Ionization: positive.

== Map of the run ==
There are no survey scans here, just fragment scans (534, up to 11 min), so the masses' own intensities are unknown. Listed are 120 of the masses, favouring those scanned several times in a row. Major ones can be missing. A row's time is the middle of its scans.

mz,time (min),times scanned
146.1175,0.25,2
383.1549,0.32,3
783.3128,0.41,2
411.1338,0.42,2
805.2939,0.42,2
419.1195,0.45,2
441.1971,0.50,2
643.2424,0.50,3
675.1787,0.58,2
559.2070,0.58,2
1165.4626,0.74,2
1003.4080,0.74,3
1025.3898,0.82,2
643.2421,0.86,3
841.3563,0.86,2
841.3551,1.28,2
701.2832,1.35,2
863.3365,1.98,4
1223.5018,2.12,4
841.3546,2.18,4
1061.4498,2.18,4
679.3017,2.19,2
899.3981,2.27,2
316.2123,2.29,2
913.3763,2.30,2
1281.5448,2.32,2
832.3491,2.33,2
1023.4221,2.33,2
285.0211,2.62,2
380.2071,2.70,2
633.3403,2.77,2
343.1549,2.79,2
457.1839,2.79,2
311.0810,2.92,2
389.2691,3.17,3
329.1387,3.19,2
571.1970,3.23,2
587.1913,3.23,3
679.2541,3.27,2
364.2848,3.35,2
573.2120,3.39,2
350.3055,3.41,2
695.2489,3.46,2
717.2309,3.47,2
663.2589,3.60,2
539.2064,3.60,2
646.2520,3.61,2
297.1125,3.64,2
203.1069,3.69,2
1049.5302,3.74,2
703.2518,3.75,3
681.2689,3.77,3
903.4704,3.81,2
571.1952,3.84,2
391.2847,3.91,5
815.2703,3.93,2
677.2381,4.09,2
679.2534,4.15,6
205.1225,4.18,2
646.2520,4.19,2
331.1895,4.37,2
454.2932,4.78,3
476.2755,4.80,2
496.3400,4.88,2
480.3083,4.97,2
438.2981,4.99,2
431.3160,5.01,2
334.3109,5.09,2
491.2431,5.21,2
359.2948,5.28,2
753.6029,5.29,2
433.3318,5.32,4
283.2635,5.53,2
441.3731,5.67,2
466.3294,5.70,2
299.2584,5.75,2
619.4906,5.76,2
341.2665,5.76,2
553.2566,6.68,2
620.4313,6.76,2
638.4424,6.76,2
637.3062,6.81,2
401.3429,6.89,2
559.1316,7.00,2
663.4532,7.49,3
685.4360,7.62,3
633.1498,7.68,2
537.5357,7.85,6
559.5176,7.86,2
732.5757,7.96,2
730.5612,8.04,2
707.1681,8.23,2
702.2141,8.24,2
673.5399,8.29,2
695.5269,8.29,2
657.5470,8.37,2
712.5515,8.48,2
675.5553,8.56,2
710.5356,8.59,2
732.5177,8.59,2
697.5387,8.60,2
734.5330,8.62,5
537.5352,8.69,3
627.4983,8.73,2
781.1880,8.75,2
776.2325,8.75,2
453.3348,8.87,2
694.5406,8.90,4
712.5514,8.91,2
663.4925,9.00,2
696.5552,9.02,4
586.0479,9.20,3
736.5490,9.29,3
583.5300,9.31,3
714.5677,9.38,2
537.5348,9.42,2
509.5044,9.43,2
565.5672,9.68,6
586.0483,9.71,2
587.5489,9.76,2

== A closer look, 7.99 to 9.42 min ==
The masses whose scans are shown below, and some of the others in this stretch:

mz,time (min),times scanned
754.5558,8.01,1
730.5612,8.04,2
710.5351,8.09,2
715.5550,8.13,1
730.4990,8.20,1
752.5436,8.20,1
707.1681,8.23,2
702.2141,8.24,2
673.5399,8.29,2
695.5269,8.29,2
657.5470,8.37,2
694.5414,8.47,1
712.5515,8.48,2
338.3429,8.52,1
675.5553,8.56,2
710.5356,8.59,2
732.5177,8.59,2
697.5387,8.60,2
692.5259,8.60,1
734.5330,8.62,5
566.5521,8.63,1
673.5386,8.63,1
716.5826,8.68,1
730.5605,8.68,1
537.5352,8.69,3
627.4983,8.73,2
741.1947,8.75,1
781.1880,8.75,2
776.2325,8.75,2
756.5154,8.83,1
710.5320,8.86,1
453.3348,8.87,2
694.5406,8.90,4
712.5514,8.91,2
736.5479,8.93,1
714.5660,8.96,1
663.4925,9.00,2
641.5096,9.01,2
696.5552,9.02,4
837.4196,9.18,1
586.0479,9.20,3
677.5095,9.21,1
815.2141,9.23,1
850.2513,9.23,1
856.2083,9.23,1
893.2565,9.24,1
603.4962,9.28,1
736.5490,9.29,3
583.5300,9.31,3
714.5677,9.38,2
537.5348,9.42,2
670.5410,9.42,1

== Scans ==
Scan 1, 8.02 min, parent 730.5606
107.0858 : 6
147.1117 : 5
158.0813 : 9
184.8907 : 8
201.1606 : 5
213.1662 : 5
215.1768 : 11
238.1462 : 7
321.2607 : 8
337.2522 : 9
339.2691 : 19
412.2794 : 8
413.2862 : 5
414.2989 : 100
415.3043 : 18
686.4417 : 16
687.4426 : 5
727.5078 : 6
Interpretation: Fragments with one fitting formula: 158.0813 C7H12NO3+, 107.0858 C8H11+.

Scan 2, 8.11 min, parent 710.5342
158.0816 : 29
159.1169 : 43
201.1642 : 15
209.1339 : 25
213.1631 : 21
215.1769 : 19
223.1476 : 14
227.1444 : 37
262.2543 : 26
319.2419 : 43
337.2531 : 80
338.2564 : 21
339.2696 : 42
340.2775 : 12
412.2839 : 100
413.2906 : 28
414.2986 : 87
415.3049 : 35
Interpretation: Likely formula C44H71NO6 ([M+H]+, ion C44H72NO6+). A better scan would help confirm this.
Peaks:
- m/z 413.2906 C23H41O6+
- m/z 412.2839 C26H38NO3+
- m/z 337.2531 C24H33O+
- m/z 319.2419 C24H31+
- m/z 223.1476 C17H19+
- m/z 213.1631 C16H21+
- m/z 201.1642 C15H21+
- m/z 159.1169 C12H15+
- m/z 158.0816 C7H12NO3+
Possible structures for C44H71NO6 [M+H]+ (probability):
- 0.15 CCCCCC=CCC=CCCCCCCCC(=O)OC1CCC2(C)C(CCC3C2CC(=O)C2(C)C(C(C)CCC(=O)NCC(=O)O)CCC32)C1 (in silico)
- 0.85 other

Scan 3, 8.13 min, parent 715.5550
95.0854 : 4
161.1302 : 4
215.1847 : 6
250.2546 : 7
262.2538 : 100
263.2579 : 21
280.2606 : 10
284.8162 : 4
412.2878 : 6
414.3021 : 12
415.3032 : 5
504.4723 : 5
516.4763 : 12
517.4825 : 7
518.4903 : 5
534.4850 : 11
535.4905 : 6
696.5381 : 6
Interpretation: A weak lead: HexCer 34:2;O3, C40H75NO9, [M+H]+. The selected precursor is its M+1 isotope peak.

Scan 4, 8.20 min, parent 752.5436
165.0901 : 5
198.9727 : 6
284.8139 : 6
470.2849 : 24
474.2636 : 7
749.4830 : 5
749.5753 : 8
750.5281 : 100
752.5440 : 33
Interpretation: Composition C44H75NNaO7+; not identified further. Another ion of the same compound would help confirm this.

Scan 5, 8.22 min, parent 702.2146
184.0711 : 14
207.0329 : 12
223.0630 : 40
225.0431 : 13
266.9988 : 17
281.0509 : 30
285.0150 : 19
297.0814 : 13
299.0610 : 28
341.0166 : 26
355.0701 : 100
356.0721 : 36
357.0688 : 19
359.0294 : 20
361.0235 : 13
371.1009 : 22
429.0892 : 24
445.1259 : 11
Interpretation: No confident match or formula.

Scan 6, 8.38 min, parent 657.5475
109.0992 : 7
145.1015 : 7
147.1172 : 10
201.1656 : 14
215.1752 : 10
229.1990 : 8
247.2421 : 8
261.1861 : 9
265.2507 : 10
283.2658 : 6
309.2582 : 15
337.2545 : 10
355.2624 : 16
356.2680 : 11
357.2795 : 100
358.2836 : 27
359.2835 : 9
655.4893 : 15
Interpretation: [M+H]+ of C42H72O5; a weak lead is CCCCCCCCC=CCCCCCCCC(=O)OC1CCC2(C)C(CCC3C2CC(O)C2(C)C(C(C)CCC(=O)O)CCC32)C1 or something close to it. A better scan would help confirm this.
Peaks:
- m/z 357.2795 C24H37O2+
- m/z 355.2624 C24H35O2+
- m/z 309.2582 C23H33+
- m/z 247.2421 C18H31+
- m/z 147.1172 C11H15+
- m/z 145.1015 C11H13+
Possible structures for C42H72O5 [M+H]+ (probability):
- 0.20 CCCCCCCCC=CCCCCCCCC(=O)OC1CCC2(C)C(CCC3C2CC(O)C2(C)C(C(C)CCC(=O)O)CCC32)C1
- 0.08 CCCCCCCCC=CCCCCCCCC(=O)OC1CC2CC(O)CCC2(C)C2CCC3(C)C(C(C)CCC(=O)O)CCC3C12
- 0.06 CCCCCCCCC=CCCCCCCCC(=O)OC1CCC2(C)C(C1)CC(O)C1C2CCC2(C)C(C(C)CCC(=O)O)CCC12 (in silico)
- 0.66 other

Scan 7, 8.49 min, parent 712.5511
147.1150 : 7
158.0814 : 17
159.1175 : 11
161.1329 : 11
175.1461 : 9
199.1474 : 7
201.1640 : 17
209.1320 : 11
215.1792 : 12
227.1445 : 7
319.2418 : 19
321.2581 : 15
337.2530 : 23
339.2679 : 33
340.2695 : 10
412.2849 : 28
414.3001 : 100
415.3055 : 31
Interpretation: [M+H]+ of C44H73NO6; a weak lead is CCCCCC=CCC=CCCCCCCCC(=O)OC1CCC2(C)C(CCC3C2CC(O)C2(C)C(C(C)CCC(=O)NCC(=O)O)CCC32)C1 or something close to it.
Peaks:
- m/z 414.3001 C26H40NO3+
- m/z 412.2849 C26H38NO3+
- m/z 339.2679 C24H35O+
- m/z 337.2530 C24H33O+
- m/z 321.2581 C24H33+
- m/z 319.2418 C24H31+
- m/z 215.1792 C16H23+
- m/z 209.1320 C16H17+
- m/z 201.1640 C15H21+
- m/z 199.1474 C15H19+
- m/z 161.1329 C12H17+
- m/z 159.1175 C12H15+
- m/z 158.0814 C7H12NO3+
Possible structures for C44H73NO6 [M+H]+ (probability):
- 0.39 CCCCCC=CCC=CCCCCCCCC(=O)OC1CCC2(C)C(CCC3C2CC(O)C2(C)C(C(C)CCC(=O)NCC(=O)O)CCC32)C1
- 0.03 CCCCCC=CCC=CCCCCCCCC(=O)OC1CCC2(C)C(C1)CC(O)C1C2CCC2(C)C(C(C)CCC(=O)NCC(=O)O)CCC12 (in silico)
- 0.58 other

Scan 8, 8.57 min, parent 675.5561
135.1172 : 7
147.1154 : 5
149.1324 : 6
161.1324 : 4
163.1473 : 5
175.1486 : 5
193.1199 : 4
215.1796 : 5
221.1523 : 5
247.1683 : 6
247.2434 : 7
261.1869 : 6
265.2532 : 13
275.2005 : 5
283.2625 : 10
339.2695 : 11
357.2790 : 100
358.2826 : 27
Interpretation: Composition C42H75O6+; not identified further. Likely class: Steroids and steroid derivatives.
Peaks:
- m/z 357.2790 C24H37O2+
- m/z 339.2695 C24H35O+
- m/z 283.2625 C18H35O2+
- m/z 275.2005 C18H27O2+
- m/z 265.2532 C18H33O+
- m/z 215.1796 C16H23+
- m/z 175.1486 C13H19+
- m/z 163.1473 C12H19+
- m/z 161.1324 C12H17+
- m/z 149.1324 C11H17+
- m/z 135.1172 C10H15+

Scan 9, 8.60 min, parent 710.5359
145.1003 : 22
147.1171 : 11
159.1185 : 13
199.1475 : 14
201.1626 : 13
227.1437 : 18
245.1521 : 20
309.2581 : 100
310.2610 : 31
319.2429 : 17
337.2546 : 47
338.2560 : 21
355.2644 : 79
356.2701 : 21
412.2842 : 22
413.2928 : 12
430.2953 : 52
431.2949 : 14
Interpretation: Likely formula C44H71NO6 ([M+H]+, ion C44H72NO6+).
Peaks:
- m/z 430.2953 C26H40NO4+
- m/z 413.2928 C26H39NO3+•
- m/z 412.2842 C26H38NO3+
- m/z 355.2644 C24H35O2+
- m/z 319.2429 C24H31+
- m/z 309.2581 C23H33+
- m/z 227.1437 C16H19O+
- m/z 199.1475 C15H19+
- m/z 147.1171 C11H15+
Possible structures for C44H71NO6 [M+H]+ (probability):
- 0.21 CCCCCC=CCC=CCCCCCCCC(=O)OC1CCC2(C)C(CCC3C2CC(=O)C2(C)C(C(C)CCC(=O)NCC(=O)O)CCC32)C1 (in silico)
- 0.79 other

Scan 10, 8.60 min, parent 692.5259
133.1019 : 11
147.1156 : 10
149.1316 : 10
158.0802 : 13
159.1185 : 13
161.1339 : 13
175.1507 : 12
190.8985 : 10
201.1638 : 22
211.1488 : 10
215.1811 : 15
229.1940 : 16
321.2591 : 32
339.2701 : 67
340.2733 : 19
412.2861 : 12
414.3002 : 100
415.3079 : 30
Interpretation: Ion formula probably C44H70NO5+. Another ion of the same compound would help confirm this.

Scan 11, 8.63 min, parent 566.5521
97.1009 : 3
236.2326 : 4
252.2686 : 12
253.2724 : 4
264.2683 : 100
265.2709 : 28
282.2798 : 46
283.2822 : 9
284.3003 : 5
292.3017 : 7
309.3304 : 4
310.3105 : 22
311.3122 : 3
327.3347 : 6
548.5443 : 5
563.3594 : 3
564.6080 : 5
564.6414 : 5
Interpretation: Lipid: Cer 18:1;O2/18:0 (C36H71NO3, [M+H]+).
Peaks:
- m/z 310.3105 C20H40NO+
- m/z 282.2798 C18H36NO+
- m/z 264.2683 C18H34N+
- m/z 252.2686 C17H34N+

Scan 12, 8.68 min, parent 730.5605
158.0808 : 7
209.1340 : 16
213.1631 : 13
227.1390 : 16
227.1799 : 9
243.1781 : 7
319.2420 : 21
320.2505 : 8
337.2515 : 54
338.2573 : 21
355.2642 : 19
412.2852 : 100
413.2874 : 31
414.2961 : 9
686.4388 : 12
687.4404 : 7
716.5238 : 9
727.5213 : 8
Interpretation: Likely formula C44H75NO7 ([M+H]+, ion C44H76NO7+).
Peaks:
- m/z 412.2852 C26H38NO3+
- m/z 355.2642 C24H35O2+
- m/z 319.2420 C24H31+
- m/z 227.1799 C17H23+
- m/z 213.1631 C16H21+
- m/z 158.0808 C7H12NO3+
Possible structures for C44H75NO7 [M+H]+ (probability):
- 0.18 CCCCCCCCC=CCCCCCCCC(=O)OC1CCC2(C)C(C1)CC(O)C1C2CC(O)C2(C)C(C(C)CCC(=O)NCC(=O)O)CCC12 (in silico)
- 0.04 CCCCCCCCC=CCCCCCCCC(=O)OC1CC2C(C(O)CC3CC(O)CCC32C)C2CCC(C(C)CCC(=O)NCC(=O)O)C12C (in silico)
- 0.78 other

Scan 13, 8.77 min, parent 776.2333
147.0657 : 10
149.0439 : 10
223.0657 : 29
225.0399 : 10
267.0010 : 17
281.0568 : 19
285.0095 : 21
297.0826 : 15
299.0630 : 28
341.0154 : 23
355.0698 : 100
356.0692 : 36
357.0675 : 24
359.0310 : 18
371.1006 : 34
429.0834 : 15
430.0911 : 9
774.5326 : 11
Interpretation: Likely siloxane background ion.

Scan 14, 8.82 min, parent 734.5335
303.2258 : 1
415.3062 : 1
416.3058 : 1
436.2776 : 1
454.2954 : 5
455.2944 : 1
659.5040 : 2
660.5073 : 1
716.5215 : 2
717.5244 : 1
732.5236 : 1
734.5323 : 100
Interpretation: Likely formula C44H73NO6 ([M+Na]+, ion C44H73NNaO6+). A better scan would help confirm this.
Peaks:
- m/z 734.5323 C44H73NNaO6+ (precursor)
- m/z 716.5215 C44H71NNaO5+ (loss of H2O)
- m/z 659.5040 C44H67O4+
- m/z 454.2954 C28H40NO4+
- m/z 416.3058 C28H41NaO+•
- m/z 415.3062 C23H43O6+
Possible structures for C44H73NO6 [M+Na]+ (probability):
- 0.39 CCCCCC=CCC=CCCCCCCCC(=O)OC1CCC2(C)C(CCC3C2CC(O)C2(C)C(C(C)CCC(=O)NCC(=O)O)CCC32)C1
- 0.05 CCCCCC=CCC=CCCCCCCCC(=O)OC1CCC2(C)C(C1)CC(O)C1C2CCC2(C)C(C(C)CCC(=O)NCC(=O)O)CCC12 (in silico)
- 0.56 other

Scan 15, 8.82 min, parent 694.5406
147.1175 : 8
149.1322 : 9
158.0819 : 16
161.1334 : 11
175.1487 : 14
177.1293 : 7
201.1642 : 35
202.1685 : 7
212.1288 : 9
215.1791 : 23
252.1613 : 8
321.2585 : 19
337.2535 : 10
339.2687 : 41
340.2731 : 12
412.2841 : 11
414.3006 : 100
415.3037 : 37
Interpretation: [M+H-H2O]+ of C44H73NO6; a weak lead is CCCCCC=CCC=CCCCCCCCC(=O)OC1CCC2(C)C(CCC3C2CC(O)C2(C)C(C(C)CCC(=O)NCC(=O)O)CCC32)C1 or something close to it.
Peaks:
- m/z 414.3006 C26H40NO3+
- m/z 412.2841 C26H38NO3+
- m/z 339.2687 C24H35O+
- m/z 337.2535 C24H33O+
- m/z 321.2585 C24H33+
- m/z 215.1791 C16H23+
- m/z 212.1288 C11H18NO3+
- m/z 201.1642 C15H21+
- m/z 175.1487 C13H19+
- m/z 161.1334 C12H17+
- m/z 158.0819 C7H12NO3+
- m/z 149.1322 C11H17+
- m/z 147.1175 C11H15+

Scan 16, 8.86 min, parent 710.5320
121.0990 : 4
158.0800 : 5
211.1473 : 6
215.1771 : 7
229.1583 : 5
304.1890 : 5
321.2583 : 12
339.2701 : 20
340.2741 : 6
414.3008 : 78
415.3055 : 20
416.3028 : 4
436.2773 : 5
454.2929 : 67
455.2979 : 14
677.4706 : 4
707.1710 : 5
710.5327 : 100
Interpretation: Likely formula C42H73NO6 ([M+Na]+, ion C42H73NNaO6+). Likely class: Steroids and steroid derivatives.
Peaks:
- m/z 710.5327 C42H73NNaO6+ (precursor)
- m/z 454.2929 C26H41NNaO4+
- m/z 414.3008 C26H40NO3+
- m/z 321.2583 C24H33+
- m/z 304.1890 C16H27NNaO3+
- m/z 229.1583 C16H21O+
- m/z 211.1473 C16H19+
Possible structures for C42H73NO6 [M+Na]+ (probability):
- 0.24 CCCCCCCCCCCCCCCC(=O)OC1CCC2(C)C(CCC3C2CC(O)C2(C)C(C(C)CCC(=O)NCC(=O)O)CCC32)C1
- 0.08 CCCCCCCCCCCCCCCC(=O)OC1CCC2(C)C(C1)CC(O)C1C2CCC2(C)C(C(C)CCC(=O)NCC(=O)O)CCC12 (in silico)
- 0.04 CCCCCCCCCCCCCCCC(=O)OC1CC2CC(O)CCC2(C)C2CCC3(C)C(C(C)CCC(=O)NCC(=O)O)CCC3C12 (in silico)
- 0.64 other

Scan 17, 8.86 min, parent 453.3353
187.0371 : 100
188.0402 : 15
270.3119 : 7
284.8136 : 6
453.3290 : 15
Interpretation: Ion formula probably C28H46NaO3+. Another ion of the same compound would help confirm this.
Peaks:
- m/z 453.3290 C28H46NaO3+ (precursor)
- m/z 187.0371 C9H8NaO3+

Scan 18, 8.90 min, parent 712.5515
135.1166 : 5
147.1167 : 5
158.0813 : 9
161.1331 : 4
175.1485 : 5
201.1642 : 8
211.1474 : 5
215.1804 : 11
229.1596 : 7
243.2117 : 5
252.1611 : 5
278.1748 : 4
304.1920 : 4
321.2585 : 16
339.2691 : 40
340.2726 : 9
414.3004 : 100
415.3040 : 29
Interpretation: Appears at about the same time as scan 15, and together they fit one molecule, C44H73NO6, as [M+H-H2O]+ there and [M+H]+ here. [M+H]+ of C44H73NO6; a weak lead is CCCCCC=CCC=CCCCCCCCC(=O)OC1CCC2(C)C(CCC3C2CC(O)C2(C)C(C(C)CCC(=O)NCC(=O)O)CCC32)C1 or something close to it.
Peaks:
- m/z 414.3004 C26H40NO3+
- m/z 339.2691 C24H35O+
- m/z 321.2585 C24H33+
- m/z 278.1748 C16H24NO3+
- m/z 243.2117 C18H27+
- m/z 229.1596 C16H21O+
- m/z 215.1804 C16H23+
- m/z 211.1474 C16H19+
- m/z 201.1642 C15H21+
- m/z 175.1485 C13H19+
- m/z 158.0813 C7H12NO3+
- m/z 147.1167 C11H15+
- m/z 135.1166 C10H15+

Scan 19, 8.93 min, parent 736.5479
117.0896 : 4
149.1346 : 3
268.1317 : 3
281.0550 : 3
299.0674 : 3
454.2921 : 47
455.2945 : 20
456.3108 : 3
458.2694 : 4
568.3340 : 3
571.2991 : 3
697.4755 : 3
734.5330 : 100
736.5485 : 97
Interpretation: Composition C44H75NNaO6+; not identified further. A better scan would help confirm this.

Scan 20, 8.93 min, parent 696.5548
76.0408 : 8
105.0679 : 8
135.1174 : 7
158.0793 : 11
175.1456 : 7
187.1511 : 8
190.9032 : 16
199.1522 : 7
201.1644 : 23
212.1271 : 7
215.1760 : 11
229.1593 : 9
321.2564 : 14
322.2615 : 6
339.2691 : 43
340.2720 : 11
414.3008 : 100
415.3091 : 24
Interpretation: Fragments with one fitting formula: 135.1174 C10H15+.

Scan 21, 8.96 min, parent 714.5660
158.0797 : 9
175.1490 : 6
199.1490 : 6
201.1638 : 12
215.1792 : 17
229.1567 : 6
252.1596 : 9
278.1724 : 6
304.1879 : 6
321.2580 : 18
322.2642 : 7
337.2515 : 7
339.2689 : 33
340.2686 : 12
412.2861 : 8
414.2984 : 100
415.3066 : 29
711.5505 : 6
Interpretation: Composition C44H76NO6+; not identified further. Likely class: Steroids and steroid derivatives.
Peaks:
- m/z 415.3066 C23H43O6+
- m/z 412.2861 C26H38NO3+
- m/z 339.2689 C24H35O+
- m/z 321.2580 C24H33+
- m/z 252.1596 C14H22NO3+
- m/z 215.1792 C16H23+
- m/z 201.1638 C15H21+
- m/z 199.1490 C15H19+
- m/z 175.1490 C13H19+

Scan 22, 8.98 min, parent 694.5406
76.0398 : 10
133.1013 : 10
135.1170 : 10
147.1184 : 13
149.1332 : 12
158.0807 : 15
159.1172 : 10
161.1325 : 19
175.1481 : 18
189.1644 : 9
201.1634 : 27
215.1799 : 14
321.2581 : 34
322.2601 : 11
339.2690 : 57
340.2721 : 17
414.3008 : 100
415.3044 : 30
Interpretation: [M+H-H2O]+ of C44H73NO6; a weak lead is CCCCCC=CCC=CCCCCCCCC(=O)OC1CCC2(C)C(CCC3C2CC(O)C2(C)C(C(C)CCC(=O)NCC(=O)O)CCC32)C1 or something close to it.
Peaks:
- m/z 414.3008 C26H40NO3+
- m/z 339.2690 C24H35O+
- m/z 321.2581 C24H33+
- m/z 215.1799 C16H23+
- m/z 201.1634 C15H21+
- m/z 189.1644 C14H21+
- m/z 175.1481 C13H19+
- m/z 161.1325 C12H17+
- m/z 159.1172 C12H15+
- m/z 158.0807 C7H12NO3+
- m/z 149.1332 C11H17+
- m/z 135.1170 C10H15+
- m/z 133.1013 C10H13+
- m/z 76.0398 C2H6NO2+

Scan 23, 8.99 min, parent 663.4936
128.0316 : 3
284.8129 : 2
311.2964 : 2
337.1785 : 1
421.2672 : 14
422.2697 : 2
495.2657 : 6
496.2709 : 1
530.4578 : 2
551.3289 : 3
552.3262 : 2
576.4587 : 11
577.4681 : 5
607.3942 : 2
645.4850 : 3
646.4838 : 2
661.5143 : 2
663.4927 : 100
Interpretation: [M+Na]+ of C36H68N2O7; a weak lead is Topostin D (D640), CCCCCCCCCCCCCC(CC(=O)NCC(=O)NC(CO)C(=O)O)OC(=O)CCCCCCCCCCCC(C)C or something close to it.
Peaks:
- m/z 663.4927 C36H68N2NaO7+ (precursor)
- m/z 576.4587 C33H63NNaO5+ (loss of C3H5NO2)
- m/z 530.4578 C34H60NO3+
- m/z 421.2672 C21H38N2NaO5+
- m/z 128.0316 C3H7NNaO3+

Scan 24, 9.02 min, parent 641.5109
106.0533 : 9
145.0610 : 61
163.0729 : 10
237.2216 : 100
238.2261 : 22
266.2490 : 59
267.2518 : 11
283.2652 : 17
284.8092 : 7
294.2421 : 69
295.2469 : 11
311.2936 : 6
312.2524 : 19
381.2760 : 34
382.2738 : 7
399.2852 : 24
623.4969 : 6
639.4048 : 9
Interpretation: Appears at about the same time as scan 23, and the two masses fit one molecule, C36H68N2O7, as [M+Na]+ there and [M+H]+ here. That would make the ion C36H69N2O7+.
Peaks:
- m/z 399.2852 C21H39N2O5+
- m/z 381.2760 C21H37N2O4+
- m/z 294.2421 C18H32NO2+
- m/z 266.2490 C17H32NO+
- m/z 237.2216 C16H29O+
- m/z 145.0610 C5H9N2O3+
Possible structures for C36H68N2O7 [M+H]+ (probability):
- 0.21 Topostin D (D640), CCCCCCCCCCCCCC(CC(=O)NCC(=O)NC(CO)C(=O)O)OC(=O)CCCCCCCCCCCC(C)C
- 0.20 CC(C)CCCCCCCCCCCC(=O)OC(CCCCCCCCCCC(C)C)CC(=O)NCC(=O)NC(CO)C(=O)O
- 0.13 NAGlySer 15:0/16:0, CCCCCCCCCCCCCCC(=O)OC(CCCCCCCC)CCCCCCC(=O)NCC(=O)NC(CO)C(=O)O
- 0.46 other

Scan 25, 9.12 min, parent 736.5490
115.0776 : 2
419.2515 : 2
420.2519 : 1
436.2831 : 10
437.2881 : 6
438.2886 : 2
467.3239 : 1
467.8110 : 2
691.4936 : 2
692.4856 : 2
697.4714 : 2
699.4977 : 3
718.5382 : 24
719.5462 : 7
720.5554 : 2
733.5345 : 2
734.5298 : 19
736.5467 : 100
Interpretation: Likely formula C44H75NO6 ([M+Na]+, ion C44H75NNaO6+). Likely class: Steroids and steroid derivatives. A better scan would help confirm this.
Peaks:
- m/z 736.5467 C44H75NNaO6+ (precursor)
- m/z 719.5462 C44H74NNaO5+•
- m/z 718.5382 C44H73NNaO5+ (loss of H2O)
- m/z 692.4856 C41H67NNaO6+ (loss of C3H8)
- m/z 437.2881 C23H42NaO6+
- m/z 436.2831 C26H39NNaO3+
- m/z 420.2519 C25H35NNaO3+

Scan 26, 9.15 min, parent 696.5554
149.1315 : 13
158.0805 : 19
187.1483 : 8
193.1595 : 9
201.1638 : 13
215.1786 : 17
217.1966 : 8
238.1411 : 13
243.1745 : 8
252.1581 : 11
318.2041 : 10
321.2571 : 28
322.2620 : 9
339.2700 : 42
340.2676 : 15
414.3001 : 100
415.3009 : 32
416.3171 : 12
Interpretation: Ion formula probably C44H74NO5+.
Peaks:
- m/z 416.3171 C26H42NO3+
- m/z 414.3001 C26H40NO3+
- m/z 321.2571 C24H33+
- m/z 243.1745 C17H23O+
- m/z 215.1786 C16H23+
- m/z 201.1638 C15H21+
- m/z 193.1595 C13H21O+
- m/z 187.1483 C14H19+
- m/z 158.0805 C7H12NO3+

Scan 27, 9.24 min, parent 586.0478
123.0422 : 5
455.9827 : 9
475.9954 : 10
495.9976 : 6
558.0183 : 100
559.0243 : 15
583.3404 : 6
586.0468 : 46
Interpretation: No annotation.

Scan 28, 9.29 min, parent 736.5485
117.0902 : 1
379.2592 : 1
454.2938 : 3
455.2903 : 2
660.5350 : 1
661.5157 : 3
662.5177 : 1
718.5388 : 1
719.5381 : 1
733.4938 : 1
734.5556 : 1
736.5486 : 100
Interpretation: Likely formula C44H75NO6 ([M+Na]+, ion C44H75NNaO6+).
Peaks:
- m/z 736.5486 C44H75NNaO6+ (precursor)
- m/z 718.5388 C44H73NNaO5+ (loss of H2O)
- m/z 661.5157 C42H70NaO4+ (loss of C2H5NO2)
- m/z 454.2938 C26H41NNaO4+
- m/z 117.0902 C6H13O2+
Possible structures for C44H75NO6 [M+Na]+ (probability):
- 0.05 CCCCCCCCC=CCCCCCCCC(=O)OC1CCC2(C)C(C1)CC(O)C1C2CCC2(C)C(C(C)CCC(=O)NCC(=O)O)CCC12 (in silico)
- 0.04 CCCCCCCCC=CCCCCCCCC(=O)OC1CCC2(C)C(CCC3C2CC(O)C2(C)C(C(C)CCC(=O)NCC(=O)O)CCC32)C1 (in silico)
- 0.03 CCCCCCCCC=CCCCCCCCC(=O)OC1CC2CC(O)CCC2(C)C2CCC3(C)C(C(C)CCC(=O)NCC(=O)O)CCC3C12 (in silico)
- 0.88 other

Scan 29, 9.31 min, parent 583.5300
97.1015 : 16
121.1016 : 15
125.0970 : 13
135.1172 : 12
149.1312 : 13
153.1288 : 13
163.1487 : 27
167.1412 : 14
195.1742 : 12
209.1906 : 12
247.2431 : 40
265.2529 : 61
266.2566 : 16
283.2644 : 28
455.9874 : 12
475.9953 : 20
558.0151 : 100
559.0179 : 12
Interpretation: Composition C36H71O5+; not identified further. A better scan would help confirm this.

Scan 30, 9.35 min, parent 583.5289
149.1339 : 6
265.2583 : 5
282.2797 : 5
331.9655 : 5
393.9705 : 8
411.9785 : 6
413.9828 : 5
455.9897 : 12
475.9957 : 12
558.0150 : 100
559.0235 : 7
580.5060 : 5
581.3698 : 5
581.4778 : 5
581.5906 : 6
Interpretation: Composition C36H71O5+; not identified further. A better scan would help confirm this. Much of the strong signal is not assigned to this ion.

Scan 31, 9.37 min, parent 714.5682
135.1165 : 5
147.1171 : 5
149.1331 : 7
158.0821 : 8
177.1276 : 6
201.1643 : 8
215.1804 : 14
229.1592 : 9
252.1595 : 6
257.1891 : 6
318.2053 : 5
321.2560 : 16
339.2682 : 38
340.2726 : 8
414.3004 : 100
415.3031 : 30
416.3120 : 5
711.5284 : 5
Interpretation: Likely formula C44H75NO6 ([M+H]+, ion C44H76NO6+). Likely class: Steroids and steroid derivatives.
Peaks:
- m/z 414.3004 C26H40NO3+
- m/z 339.2682 C24H35O+
- m/z 252.1595 C14H22NO3+
- m/z 229.1592 C16H21O+
- m/z 215.1804 C16H23+
- m/z 201.1643 C15H21+
- m/z 177.1276 C12H17O+
- m/z 158.0821 C7H12NO3+
- m/z 149.1331 C11H17+
- m/z 147.1171 C11H15+
- m/z 135.1165 C10H15+
Possible structures for C44H75NO6 [M+H]+ (probability):
- 0.14 CCCCCCCCC=CCCCCCCCC(=O)OC1CCC2(C)C(CCC3C2CC(O)C2(C)C(C(C)CCC(=O)NCC(=O)O)CCC32)C1 (in silico)
- 0.86 other

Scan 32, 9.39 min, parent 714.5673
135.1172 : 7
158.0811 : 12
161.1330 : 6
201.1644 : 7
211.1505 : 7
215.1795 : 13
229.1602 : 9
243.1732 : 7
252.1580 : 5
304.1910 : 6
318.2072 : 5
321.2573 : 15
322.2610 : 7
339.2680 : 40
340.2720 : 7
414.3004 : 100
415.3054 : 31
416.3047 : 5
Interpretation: Likely formula C44H75NO6 ([M+H]+, ion C44H76NO6+).
Peaks:
- m/z 414.3004 C26H40NO3+
- m/z 339.2680 C24H35O+
- m/z 321.2573 C24H33+
- m/z 318.2072 C19H28NO3+
- m/z 304.1910 C18H26NO3+
- m/z 215.1795 C16H23+
- m/z 201.1644 C15H21+
- m/z 161.1330 C12H17+
- m/z 158.0811 C7H12NO3+
- m/z 135.1172 C10H15+
Possible structures for C44H75NO6 [M+H]+ (probability):
- 0.14 CCCCCCCCC=CCCCCCCCC(=O)OC1CCC2(C)C(CCC3C2CC(O)C2(C)C(C(C)CCC(=O)NCC(=O)O)CCC32)C1 (in silico)
- 0.86 other

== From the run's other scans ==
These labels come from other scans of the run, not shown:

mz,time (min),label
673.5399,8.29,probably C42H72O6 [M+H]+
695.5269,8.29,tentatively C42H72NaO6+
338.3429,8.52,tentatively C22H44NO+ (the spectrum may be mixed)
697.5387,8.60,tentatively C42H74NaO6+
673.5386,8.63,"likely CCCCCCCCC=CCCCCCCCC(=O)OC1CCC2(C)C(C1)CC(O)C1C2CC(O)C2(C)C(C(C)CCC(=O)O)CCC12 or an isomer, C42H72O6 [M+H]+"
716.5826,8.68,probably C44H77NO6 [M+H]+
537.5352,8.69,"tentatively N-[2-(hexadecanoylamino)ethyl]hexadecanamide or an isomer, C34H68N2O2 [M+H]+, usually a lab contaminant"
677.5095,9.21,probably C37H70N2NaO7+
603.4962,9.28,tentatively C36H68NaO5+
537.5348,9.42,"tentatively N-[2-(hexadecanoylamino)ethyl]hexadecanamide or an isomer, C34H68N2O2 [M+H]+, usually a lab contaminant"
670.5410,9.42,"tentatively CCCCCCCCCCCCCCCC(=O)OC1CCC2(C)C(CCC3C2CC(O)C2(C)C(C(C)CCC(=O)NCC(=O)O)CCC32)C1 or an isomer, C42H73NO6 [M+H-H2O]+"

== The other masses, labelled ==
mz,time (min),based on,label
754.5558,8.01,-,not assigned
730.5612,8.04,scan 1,not assigned
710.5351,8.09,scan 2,probably C44H71NO6 [M+H]+
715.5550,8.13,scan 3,perhaps an isotope peak of C40H76NO9+
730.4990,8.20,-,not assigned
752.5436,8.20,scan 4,probably C44H75NNaO7+
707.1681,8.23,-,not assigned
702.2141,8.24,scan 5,not assigned
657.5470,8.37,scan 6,"tentatively CCCCCCCCC=CCCCCCCCC(=O)OC1CCC2(C)C(CCC3C2CC(O)C2(C)C(C(C)CCC(=O)O)CCC32)C1 or an isomer, C42H72O5 [M+H]+"
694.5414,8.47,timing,probably [M+H-H2O]+ of the molecule that gives 712.5515 (C44H73NO6)
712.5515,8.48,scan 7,"tentatively CCCCCC=CCC=CCCCCCCCC(=O)OC1CCC2(C)C(CCC3C2CC(O)C2(C)C(C(C)CCC(=O)NCC(=O)O)CCC32)C1 or an isomer, C44H73NO6 [M+H]+"
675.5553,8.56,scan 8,C42H75O6+
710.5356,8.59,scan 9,probably C44H71NO6 [M+H]+
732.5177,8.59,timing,probably [M+Na]+ of the molecule that gives 710.5356 (C44H71NO6)
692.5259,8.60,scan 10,tentatively C44H70NO5+
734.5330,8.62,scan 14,probably C44H73NO6 [M+Na]+
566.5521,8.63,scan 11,"Cer 18:1;O2/18:0, C36H71NO3 [M+H]+"
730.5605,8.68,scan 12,probably C44H75NO7 [M+H]+
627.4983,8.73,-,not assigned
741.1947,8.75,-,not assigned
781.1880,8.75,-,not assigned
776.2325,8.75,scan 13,probably a siloxane background ion
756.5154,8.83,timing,probably [M+2Na-H]+ of the molecule that gives 712.5514 (C44H73NO6)
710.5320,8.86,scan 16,probably C42H73NO6 [M+Na]+
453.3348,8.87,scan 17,tentatively C28H46NaO3+
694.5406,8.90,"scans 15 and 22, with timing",probably [M+H-H2O]+ of the molecule that gives 712.5514 (C44H73NO6)
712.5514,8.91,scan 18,"tentatively CCCCCC=CCC=CCCCCCCCC(=O)OC1CCC2(C)C(CCC3C2CC(O)C2(C)C(C(C)CCC(=O)NCC(=O)O)CCC32)C1 or an isomer, C44H73NO6 [M+H]+"
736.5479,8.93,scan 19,probably C44H75NNaO6+
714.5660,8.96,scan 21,C44H76NO6+
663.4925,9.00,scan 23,"tentatively Topostin D (D640) or an isomer, C36H68N2O7 [M+Na]+"
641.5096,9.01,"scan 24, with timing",probably [M+H]+ of the molecule that gives 663.4925 (tentatively Topostin D (D640) or an isomer)
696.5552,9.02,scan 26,tentatively C44H74NO5+
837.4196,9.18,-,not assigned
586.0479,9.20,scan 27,not assigned
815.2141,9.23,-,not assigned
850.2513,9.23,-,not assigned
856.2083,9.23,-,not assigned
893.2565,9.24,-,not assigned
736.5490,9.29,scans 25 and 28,probably C44H75NO6 [M+Na]+
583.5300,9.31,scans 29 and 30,probably C36H71O5+
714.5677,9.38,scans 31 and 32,probably C44H75NO6 [M+H]+

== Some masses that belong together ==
- At 8.48 min, 2 masses probably come from one molecule, tentatively CCCCCC=CCC=CCCCCCCCC(=O)OC1CCC2(C)C(CCC3C2CC(O)C2(C)C(C(C)CCC(=O)NCC(=O)O)CCC32)C1 or an isomer (C44H73NO6): 712.5515 [M+H]+ and 694.5414 [M+H-H2O]+.
- At 8.59 min, 2 masses probably come from one molecule, C44H71NO6: 710.5356 [M+H]+ and 732.5177 [M+Na]+.
- At 8.91 min, 3 masses probably come from one molecule, tentatively CCCCCC=CCC=CCCCCCCCC(=O)OC1CCC2(C)C(CCC3C2CC(O)C2(C)C(C(C)CCC(=O)NCC(=O)O)CCC32)C1 or an isomer (C44H73NO6): 712.5514 [M+H]+, 694.5406 [M+H-H2O]+ and 756.5154 [M+2Na-H]+.
- At 9.00 min, 2 masses probably come from one molecule, tentatively Topostin D (D640) or an isomer (C36H68N2O7): 663.4925 [M+Na]+ and 641.5096 [M+H]+.